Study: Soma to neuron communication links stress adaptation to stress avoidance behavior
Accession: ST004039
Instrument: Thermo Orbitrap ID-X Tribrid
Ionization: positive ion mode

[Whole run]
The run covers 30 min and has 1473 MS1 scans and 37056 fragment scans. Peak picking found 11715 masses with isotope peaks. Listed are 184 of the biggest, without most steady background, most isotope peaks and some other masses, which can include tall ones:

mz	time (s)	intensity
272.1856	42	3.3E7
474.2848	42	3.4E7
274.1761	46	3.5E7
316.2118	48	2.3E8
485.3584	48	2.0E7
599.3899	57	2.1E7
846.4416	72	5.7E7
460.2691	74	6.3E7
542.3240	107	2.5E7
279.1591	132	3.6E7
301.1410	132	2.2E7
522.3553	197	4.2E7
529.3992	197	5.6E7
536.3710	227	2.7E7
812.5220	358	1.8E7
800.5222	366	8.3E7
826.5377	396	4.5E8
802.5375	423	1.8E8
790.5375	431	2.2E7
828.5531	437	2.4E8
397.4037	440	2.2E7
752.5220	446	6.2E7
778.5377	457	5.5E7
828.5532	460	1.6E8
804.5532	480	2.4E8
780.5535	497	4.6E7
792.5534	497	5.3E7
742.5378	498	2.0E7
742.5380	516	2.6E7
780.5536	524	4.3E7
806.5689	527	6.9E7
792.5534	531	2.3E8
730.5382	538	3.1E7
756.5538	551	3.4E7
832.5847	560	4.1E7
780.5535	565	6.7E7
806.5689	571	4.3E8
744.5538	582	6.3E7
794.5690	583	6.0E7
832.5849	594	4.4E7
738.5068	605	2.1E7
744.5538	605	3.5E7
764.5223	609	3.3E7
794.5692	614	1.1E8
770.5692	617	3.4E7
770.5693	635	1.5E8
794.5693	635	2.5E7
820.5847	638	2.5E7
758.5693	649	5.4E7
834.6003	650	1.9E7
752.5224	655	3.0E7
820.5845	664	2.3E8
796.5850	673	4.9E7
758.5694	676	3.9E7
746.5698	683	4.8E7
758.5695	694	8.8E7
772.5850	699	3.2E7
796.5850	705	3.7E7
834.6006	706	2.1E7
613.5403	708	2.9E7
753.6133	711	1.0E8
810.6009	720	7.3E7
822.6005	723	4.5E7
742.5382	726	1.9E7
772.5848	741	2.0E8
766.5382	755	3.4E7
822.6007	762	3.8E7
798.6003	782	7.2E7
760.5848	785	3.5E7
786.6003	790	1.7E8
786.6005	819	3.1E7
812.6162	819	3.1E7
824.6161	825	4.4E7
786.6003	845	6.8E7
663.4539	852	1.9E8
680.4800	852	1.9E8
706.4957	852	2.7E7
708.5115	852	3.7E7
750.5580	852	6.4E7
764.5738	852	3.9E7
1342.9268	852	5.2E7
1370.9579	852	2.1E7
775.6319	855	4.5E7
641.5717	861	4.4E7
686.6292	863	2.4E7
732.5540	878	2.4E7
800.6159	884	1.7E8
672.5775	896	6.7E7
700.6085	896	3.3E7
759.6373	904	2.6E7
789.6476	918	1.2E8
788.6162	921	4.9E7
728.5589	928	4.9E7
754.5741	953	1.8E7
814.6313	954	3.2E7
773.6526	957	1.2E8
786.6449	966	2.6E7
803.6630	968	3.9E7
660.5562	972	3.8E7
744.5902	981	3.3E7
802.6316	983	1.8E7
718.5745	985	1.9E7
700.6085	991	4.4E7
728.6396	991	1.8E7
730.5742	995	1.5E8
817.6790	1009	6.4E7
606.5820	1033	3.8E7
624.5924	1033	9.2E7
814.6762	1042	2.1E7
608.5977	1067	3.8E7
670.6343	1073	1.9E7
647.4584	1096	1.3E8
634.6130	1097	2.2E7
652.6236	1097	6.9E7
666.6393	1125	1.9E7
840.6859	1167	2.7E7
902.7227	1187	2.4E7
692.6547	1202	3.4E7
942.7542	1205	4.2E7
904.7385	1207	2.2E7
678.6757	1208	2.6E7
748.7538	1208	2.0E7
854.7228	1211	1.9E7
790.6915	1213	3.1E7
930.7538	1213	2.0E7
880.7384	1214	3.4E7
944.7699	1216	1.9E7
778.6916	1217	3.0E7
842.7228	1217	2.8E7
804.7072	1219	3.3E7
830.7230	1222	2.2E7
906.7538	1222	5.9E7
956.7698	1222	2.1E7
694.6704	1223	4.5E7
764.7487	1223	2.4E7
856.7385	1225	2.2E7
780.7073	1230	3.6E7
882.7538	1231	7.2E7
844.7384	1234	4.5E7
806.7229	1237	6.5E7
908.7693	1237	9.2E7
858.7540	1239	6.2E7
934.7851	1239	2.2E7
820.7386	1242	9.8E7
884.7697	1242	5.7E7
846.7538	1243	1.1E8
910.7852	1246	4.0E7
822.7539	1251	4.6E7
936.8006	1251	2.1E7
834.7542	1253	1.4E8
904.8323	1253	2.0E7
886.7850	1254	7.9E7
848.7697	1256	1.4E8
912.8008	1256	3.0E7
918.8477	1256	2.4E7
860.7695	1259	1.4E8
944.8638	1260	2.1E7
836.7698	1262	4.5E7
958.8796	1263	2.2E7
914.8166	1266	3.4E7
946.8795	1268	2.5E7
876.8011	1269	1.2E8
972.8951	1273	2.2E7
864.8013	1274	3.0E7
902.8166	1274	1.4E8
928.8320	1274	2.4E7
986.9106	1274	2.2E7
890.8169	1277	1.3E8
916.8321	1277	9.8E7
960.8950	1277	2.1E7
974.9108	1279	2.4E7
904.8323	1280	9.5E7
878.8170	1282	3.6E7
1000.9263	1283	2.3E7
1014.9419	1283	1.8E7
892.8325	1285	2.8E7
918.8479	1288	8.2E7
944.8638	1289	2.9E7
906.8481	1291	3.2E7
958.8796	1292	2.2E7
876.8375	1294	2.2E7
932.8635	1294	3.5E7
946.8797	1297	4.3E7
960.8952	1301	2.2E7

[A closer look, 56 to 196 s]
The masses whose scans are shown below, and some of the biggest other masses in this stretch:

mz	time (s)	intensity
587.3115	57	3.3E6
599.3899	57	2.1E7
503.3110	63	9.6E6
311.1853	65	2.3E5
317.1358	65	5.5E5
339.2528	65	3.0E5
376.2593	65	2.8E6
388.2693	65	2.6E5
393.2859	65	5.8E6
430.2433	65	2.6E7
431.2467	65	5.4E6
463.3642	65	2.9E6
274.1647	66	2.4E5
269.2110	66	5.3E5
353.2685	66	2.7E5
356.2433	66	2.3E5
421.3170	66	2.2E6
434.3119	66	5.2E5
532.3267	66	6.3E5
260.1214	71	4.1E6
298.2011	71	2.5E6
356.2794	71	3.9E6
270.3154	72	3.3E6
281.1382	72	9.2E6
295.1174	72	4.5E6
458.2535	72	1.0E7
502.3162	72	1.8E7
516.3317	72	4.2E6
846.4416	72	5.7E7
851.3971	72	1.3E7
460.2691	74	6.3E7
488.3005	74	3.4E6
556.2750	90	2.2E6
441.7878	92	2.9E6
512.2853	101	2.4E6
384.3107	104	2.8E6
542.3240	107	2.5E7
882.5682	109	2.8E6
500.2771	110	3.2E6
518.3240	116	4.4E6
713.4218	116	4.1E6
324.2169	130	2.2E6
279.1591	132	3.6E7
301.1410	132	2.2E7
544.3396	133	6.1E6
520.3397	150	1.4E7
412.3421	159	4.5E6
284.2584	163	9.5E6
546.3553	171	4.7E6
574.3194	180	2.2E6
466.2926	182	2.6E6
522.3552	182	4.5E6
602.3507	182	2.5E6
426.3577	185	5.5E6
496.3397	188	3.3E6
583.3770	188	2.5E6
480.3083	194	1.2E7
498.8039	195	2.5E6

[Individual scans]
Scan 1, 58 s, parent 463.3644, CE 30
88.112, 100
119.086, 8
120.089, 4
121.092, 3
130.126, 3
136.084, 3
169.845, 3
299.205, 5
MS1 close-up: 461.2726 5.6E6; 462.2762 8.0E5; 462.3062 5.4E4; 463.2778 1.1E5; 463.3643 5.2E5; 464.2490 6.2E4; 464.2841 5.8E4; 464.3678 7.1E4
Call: Tentative formulas, best first: C26H47N4O3+, score 0.77. The first would be C26H46N4O3 as [M+H]+. If C26H47N4O3+: fragments: 119.086 C9H11+, 88.112 C5H14N+.

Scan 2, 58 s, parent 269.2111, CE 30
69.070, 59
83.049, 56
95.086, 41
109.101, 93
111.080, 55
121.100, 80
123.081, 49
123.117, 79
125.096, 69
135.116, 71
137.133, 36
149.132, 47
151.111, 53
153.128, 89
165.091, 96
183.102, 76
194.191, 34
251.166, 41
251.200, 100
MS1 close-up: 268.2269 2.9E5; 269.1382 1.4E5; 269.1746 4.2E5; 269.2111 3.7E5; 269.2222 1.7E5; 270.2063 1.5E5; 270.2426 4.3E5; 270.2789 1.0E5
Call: Ion C16H29O3+, likely [M+H]+ of C16H28O3; structure open. Estimated probability 0.71. The spectrum may be mixed.
Fragment ions: 251.200 = C16H27O2+ | 183.102 = C10H15O3+ | 153.128 = C10H17O+ | 151.111 = C10H15O+ | 149.132 = C11H17+ | 137.133 = C10H17+ | 135.116 = C10H15+ | 125.096 = C8H13O+ | 123.117 = C9H15+ | 123.081 = C8H11O+ | 121.100 = C9H13+ | 111.080 = C7H11O+ | 109.101 = C8H13+ | 95.086 = C7H11+ | 83.049 = C5H7O+ | 69.070 = C5H9+

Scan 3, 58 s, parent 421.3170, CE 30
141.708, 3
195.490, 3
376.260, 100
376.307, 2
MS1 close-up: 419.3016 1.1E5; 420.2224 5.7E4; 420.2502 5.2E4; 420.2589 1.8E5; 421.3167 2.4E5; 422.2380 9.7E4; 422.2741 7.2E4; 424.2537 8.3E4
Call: Best ion formula, uncertain: C23H41N4O3+. A better scan would help confirm this. Estimated probability 0.83.
Fragment ions: 376.260 = C21H34N3O3+

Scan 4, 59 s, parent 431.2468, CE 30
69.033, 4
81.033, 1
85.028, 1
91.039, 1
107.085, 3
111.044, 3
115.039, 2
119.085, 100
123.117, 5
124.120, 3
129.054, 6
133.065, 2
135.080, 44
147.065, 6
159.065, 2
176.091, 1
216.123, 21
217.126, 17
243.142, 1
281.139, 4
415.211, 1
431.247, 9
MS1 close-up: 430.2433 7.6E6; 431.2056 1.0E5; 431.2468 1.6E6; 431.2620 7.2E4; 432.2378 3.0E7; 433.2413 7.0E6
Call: [M+H]+ of C21H35NO8, probably COC(=O)CCC(=O)OCCN1C(C)(C)CC(OC(=O)CCC(=O)OC)CC1(C)C. What was isolated is the M+1 isotope of that ion. Estimated probability 0.73.

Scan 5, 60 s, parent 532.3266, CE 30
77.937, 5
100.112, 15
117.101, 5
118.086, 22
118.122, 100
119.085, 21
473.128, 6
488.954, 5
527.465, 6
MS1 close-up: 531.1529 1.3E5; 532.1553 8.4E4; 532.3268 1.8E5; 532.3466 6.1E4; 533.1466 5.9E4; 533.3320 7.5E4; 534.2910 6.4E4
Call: Best ion formula, uncertain: C30H46NO7+. This ion alone may not settle the call. Estimated probability 0.71.
Fragment ions: 119.085 = C9H11+ | 118.122 = C6H16NO+ | 118.086 = C5H12NO2+ | 100.112 = C6H14N+

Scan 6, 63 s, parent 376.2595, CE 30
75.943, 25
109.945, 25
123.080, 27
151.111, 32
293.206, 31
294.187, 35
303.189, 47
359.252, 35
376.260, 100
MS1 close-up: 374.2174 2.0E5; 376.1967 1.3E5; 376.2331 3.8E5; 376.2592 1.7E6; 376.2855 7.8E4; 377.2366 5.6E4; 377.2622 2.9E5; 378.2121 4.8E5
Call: Comes out with scan 3, whose fragments include this mass, so it may be a piece formed before the scan. Without that clue: Best ion formula, uncertain: C21H34N3O3+. A better scan would help confirm this.

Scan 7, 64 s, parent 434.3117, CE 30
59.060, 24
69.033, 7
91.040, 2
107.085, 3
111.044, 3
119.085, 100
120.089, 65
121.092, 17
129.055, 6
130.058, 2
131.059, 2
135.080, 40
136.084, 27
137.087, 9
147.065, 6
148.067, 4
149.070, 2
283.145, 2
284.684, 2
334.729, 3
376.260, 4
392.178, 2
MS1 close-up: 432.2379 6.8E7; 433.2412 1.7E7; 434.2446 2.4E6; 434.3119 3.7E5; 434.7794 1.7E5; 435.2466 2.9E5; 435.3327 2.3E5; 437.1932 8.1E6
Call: Small ions: 147.065 C6H11O4+, 135.080 C9H11O+, 129.055 C6H9O3+, 119.085 C9H11+, 69.033 C4H5O+, 59.060 C2H7N2+. The spectrum may be mixed.

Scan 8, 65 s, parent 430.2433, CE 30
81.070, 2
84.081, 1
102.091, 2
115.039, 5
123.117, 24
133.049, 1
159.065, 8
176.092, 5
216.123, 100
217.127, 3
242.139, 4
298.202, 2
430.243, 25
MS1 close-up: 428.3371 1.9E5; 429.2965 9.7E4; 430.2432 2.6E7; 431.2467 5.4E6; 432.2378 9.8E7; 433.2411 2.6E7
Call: Ion formula C21H36NO8+; adduct and structure open. Estimated probability 0.99. Likely class: Carboxylic acids and derivatives.
Fragment ions: 430.243 = precursor | 242.139 = C12H20NO4+ | 216.123 = C10H18NO4+ | 176.092 = C7H14NO4+ | 159.065 = C7H11O4+ | 123.117 = C9H15+ | 115.039 = C5H7O3+

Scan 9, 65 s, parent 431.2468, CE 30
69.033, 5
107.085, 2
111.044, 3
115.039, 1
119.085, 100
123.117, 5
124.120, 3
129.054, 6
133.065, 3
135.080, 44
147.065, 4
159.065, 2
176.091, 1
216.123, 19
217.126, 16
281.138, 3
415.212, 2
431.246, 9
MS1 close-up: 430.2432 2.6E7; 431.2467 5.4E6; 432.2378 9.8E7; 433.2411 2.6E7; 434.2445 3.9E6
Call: [M+H]+ of C21H35NO8, probably COC(=O)CCC(=O)OCCN1C(C)(C)CC(OC(=O)CCC(=O)OC)CC1(C)C. What was isolated is the M+1 isotope of that ion. Estimated probability 0.73.

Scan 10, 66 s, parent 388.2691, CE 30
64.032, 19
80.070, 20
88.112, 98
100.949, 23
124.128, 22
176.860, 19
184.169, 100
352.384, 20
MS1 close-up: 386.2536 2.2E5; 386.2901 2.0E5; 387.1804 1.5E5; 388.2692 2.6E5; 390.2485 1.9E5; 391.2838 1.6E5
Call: Tentative formulas, best first: C20H38NO6+, score 0.24. Small ions: 88.112 C5H14N+.

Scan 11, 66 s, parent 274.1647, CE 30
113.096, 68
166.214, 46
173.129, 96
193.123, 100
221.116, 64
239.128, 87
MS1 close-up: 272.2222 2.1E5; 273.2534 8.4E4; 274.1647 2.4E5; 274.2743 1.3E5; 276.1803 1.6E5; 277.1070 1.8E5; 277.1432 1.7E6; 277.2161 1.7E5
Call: Ion C13H24NO5+, likely [M+NH4]+ of C13H20O5; structure open. A better scan would help confirm this. Estimated probability 0.91.
Fragment ions: 239.128 = C13H19O4+ | 221.116 = C13H17O3+ | 193.123 = C12H17O2+ | 113.096 = C7H13O+

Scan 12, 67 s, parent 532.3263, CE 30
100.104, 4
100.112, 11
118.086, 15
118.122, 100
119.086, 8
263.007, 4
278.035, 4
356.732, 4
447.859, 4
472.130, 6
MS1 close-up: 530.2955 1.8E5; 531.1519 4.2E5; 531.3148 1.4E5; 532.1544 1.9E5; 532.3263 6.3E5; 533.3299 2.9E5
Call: Best ion formula, uncertain: C30H46NO7+. This ion alone may not settle the call. Estimated probability 0.70.
Fragment ions: 119.086 = C9H11+ | 118.122 = C6H16NO+ | 118.086 = C5H12NO2+ | 100.112 = C6H14N+

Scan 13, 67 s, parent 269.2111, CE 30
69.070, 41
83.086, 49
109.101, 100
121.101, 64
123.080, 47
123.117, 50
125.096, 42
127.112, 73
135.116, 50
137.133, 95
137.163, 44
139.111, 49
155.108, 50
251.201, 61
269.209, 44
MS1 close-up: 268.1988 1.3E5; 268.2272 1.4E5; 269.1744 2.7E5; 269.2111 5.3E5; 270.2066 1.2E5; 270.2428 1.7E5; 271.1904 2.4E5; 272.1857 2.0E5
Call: Best ion formula, uncertain: C16H29O3+. Estimated probability 0.83.
Fragment ions: 269.209 = precursor | 139.111 = C9H15O+ | 137.133 = C10H17+ | 135.116 = C10H15+ | 127.112 = C8H15O+ | 125.096 = C8H13O+ | 123.117 = C9H15+ | 123.080 = C8H11O+ | 121.101 = C9H13+ | 109.101 = C8H13+ | 83.086 = C6H11+ | 69.070 = C5H9+

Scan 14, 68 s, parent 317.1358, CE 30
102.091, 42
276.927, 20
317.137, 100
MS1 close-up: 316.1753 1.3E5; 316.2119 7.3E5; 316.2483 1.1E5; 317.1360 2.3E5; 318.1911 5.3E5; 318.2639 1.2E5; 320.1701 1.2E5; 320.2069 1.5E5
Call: Best ion formula, uncertain: C16H22NaO5+. This ion alone may not settle the call.

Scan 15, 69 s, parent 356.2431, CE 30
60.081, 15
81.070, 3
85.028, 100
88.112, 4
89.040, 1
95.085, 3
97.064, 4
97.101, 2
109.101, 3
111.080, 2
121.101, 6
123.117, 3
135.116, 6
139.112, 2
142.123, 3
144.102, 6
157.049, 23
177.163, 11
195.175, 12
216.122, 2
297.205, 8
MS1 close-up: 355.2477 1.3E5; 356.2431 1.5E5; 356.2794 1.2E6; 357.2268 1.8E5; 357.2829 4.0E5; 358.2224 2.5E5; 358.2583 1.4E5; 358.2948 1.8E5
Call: Ion formula C19H34NO5+; adduct and structure open. Estimated probability 1.00. Likely class: Fatty Acyls.
Fragment ions: 297.205 = C17H29O4+ | 195.175 = C13H23O+ | 177.163 = C13H21+ | 157.049 = C7H9O4+ | 144.102 = C7H14NO2+ | 135.116 = C10H15+ | 121.101 = C9H13+ | 97.064 = C6H9O+ | 85.028 = C4H5O2+ | 60.081 = C3H10N+

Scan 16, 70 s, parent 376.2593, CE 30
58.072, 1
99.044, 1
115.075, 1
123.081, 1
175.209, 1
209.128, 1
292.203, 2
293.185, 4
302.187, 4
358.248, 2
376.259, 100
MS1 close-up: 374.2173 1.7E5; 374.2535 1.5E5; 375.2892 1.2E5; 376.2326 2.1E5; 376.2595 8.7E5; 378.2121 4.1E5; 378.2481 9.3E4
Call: Appears at about the same time as scan 3, whose fragments include this mass, so it may be a piece formed before the scan. From this scan alone: Ion formula C21H34N3O3+; adduct and structure open. Estimated probability 0.99.
Fragment ions: 376.259 = precursor | 358.248 = C21H32N3O2+ | 302.187 = C19H26O3+• | 293.185 = C16H25N2O3+ | 292.203 = C18H28O3+• | 209.128 = C11H17N2O2+ | 123.081 = C8H11O+ | 115.075 = C6H11O2+ | 99.044 = C5H7O2+

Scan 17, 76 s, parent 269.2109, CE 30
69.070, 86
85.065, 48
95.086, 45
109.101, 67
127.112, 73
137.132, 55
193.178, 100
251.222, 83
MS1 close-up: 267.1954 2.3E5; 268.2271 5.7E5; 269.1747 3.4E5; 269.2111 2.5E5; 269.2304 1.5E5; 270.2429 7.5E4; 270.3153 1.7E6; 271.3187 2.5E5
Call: Best ion formula, uncertain: C16H29O3+. Estimated probability 0.58. The spectrum may be mixed.
Fragment ions: 137.132 = C10H17+ | 127.112 = C8H15O+ | 109.101 = C8H13+ | 95.086 = C7H11+ | 85.065 = C5H9O+ | 69.070 = C5H9+

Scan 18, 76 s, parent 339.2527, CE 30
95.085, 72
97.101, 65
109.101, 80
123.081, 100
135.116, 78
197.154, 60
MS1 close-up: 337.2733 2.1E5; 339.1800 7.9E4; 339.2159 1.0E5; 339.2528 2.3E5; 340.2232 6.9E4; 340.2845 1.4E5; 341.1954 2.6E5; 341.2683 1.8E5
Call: Ion formula C20H35O4+; adduct and structure open. Estimated probability 0.94.
Fragment ions: 135.116 = C10H15+ | 123.081 = C8H11O+ | 109.101 = C8H13+ | 97.101 = C7H13+ | 95.085 = C7H11+

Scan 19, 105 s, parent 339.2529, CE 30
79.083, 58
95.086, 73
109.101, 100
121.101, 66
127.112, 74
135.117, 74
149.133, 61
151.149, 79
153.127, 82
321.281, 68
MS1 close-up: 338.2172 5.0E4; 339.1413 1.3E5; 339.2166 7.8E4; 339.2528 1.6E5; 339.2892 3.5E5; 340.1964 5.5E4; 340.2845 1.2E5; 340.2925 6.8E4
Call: Ion formula C20H35O4+; adduct and structure open. Estimated probability 0.98.
Fragment ions: 153.127 = C10H17O+ | 149.133 = C11H17+ | 135.117 = C10H15+ | 127.112 = C8H15O+ | 121.101 = C9H13+ | 109.101 = C8H13+ | 95.086 = C7H11+

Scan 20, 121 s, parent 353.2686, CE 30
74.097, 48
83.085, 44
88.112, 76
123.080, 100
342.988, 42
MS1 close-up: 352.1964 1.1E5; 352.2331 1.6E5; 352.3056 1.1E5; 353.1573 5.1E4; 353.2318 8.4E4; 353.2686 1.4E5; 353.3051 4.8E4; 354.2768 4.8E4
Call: Best ion formula, uncertain: C21H37O4+. A better scan would help confirm this. The spectrum may be mixed.

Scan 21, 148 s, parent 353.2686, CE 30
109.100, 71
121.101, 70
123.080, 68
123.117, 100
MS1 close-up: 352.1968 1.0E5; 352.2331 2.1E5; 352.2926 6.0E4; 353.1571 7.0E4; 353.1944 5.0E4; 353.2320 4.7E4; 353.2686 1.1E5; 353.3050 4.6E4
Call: Best ion formula, uncertain: C21H37O4+. Estimated probability 0.82. The spectrum may be mixed.
Fragment ions: 123.117 = C9H15+ | 123.080 = C8H11O+ | 121.101 = C9H13+

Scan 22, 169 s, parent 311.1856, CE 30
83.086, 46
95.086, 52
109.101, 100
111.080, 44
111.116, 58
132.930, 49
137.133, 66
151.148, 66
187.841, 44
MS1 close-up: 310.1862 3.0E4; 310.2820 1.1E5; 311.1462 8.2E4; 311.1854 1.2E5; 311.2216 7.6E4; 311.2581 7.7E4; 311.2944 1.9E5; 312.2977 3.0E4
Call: Best ion formula, uncertain: C17H27O5+. A better scan would help confirm this. Estimated probability 0.77. The spectrum may be mixed.
Fragment ions: 151.148 = C11H19+ | 137.133 = C10H17+ | 111.116 = C8H15+ | 111.080 = C7H11O+ | 109.101 = C8H13+ | 95.086 = C7H11+ | 83.086 = C6H11+

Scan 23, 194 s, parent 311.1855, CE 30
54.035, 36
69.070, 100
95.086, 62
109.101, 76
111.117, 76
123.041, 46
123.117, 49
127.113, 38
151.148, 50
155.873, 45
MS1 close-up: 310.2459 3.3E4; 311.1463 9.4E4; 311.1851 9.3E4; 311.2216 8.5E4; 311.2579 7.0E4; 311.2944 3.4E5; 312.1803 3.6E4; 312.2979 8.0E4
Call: Best ion formula, uncertain: C17H27O5+. This spectrum alone may not be enough to confirm it. Estimated probability 0.80. The spectrum may be mixed.
Fragment ions: 151.148 = C11H19+ | 123.117 = C9H15+ | 111.117 = C8H15+ | 109.101 = C8H13+ | 95.086 = C7H11+ | 69.070 = C5H9+

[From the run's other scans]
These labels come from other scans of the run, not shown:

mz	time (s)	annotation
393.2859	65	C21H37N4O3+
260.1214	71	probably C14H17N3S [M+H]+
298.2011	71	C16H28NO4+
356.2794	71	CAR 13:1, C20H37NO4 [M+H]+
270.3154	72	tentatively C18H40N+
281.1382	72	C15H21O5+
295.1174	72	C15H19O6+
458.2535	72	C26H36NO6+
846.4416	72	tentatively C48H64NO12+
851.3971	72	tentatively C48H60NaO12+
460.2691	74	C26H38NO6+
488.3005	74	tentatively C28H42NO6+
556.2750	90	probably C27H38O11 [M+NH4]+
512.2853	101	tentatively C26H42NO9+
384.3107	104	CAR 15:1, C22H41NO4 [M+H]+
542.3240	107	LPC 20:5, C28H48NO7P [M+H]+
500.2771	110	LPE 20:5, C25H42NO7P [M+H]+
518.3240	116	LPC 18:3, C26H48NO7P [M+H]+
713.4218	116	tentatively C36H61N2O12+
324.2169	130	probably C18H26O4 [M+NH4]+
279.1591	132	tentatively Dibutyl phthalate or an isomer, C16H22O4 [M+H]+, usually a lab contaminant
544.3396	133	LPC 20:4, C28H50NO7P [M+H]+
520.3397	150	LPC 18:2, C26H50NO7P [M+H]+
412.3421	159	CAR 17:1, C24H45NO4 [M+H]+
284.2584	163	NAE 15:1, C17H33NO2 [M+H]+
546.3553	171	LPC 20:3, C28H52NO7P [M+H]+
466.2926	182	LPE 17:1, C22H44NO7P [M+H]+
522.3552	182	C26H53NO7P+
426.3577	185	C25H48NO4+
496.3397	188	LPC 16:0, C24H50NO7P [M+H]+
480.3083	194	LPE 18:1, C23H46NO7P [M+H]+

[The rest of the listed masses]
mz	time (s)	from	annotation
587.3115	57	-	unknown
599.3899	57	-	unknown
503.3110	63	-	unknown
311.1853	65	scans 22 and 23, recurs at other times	tentatively C17H27O5+ (the spectrum may be mixed) (perhaps background, or a peak's tail)
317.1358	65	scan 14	tentatively C16H22NaO5+
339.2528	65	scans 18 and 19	C20H35O4+
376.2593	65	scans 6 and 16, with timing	C21H34N3O3+, probably an in-source fragment of the molecule that gives 421.3170 (tentatively C23H41N4O3+)
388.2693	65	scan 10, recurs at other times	unknown (perhaps background, or a peak's tail)
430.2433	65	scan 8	C21H36NO8+
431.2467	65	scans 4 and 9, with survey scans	probably an isotope peak of 430.2433
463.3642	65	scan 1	unknown
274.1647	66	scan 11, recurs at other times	probably C13H20O5 [M+NH4]+ (perhaps background, or a peak's tail)
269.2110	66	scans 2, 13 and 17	probably C16H28O3 [M+H]+ (the spectrum may be mixed)
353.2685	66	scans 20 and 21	tentatively C21H37O4+ (the spectrum may be mixed)
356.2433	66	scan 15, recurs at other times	C19H34NO5+ (perhaps background, or a peak's tail)
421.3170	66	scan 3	tentatively C23H41N4O3+
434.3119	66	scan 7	unknown
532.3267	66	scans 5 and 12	tentatively C30H46NO7+
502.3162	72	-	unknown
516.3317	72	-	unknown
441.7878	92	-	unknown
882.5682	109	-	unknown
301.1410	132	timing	probably [M+Na]+ of the molecule that gives 279.1591 (tentatively Dibutyl phthalate or an isomer), usually a lab contaminant
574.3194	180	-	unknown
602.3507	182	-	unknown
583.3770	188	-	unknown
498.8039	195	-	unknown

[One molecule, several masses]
- At 132 s, 2 masses probably come from one molecule, tentatively Dibutyl phthalate or an isomer (C16H22O4), usually a lab contaminant: 279.1591 [M+H]+ and 301.1410 [M+Na]+.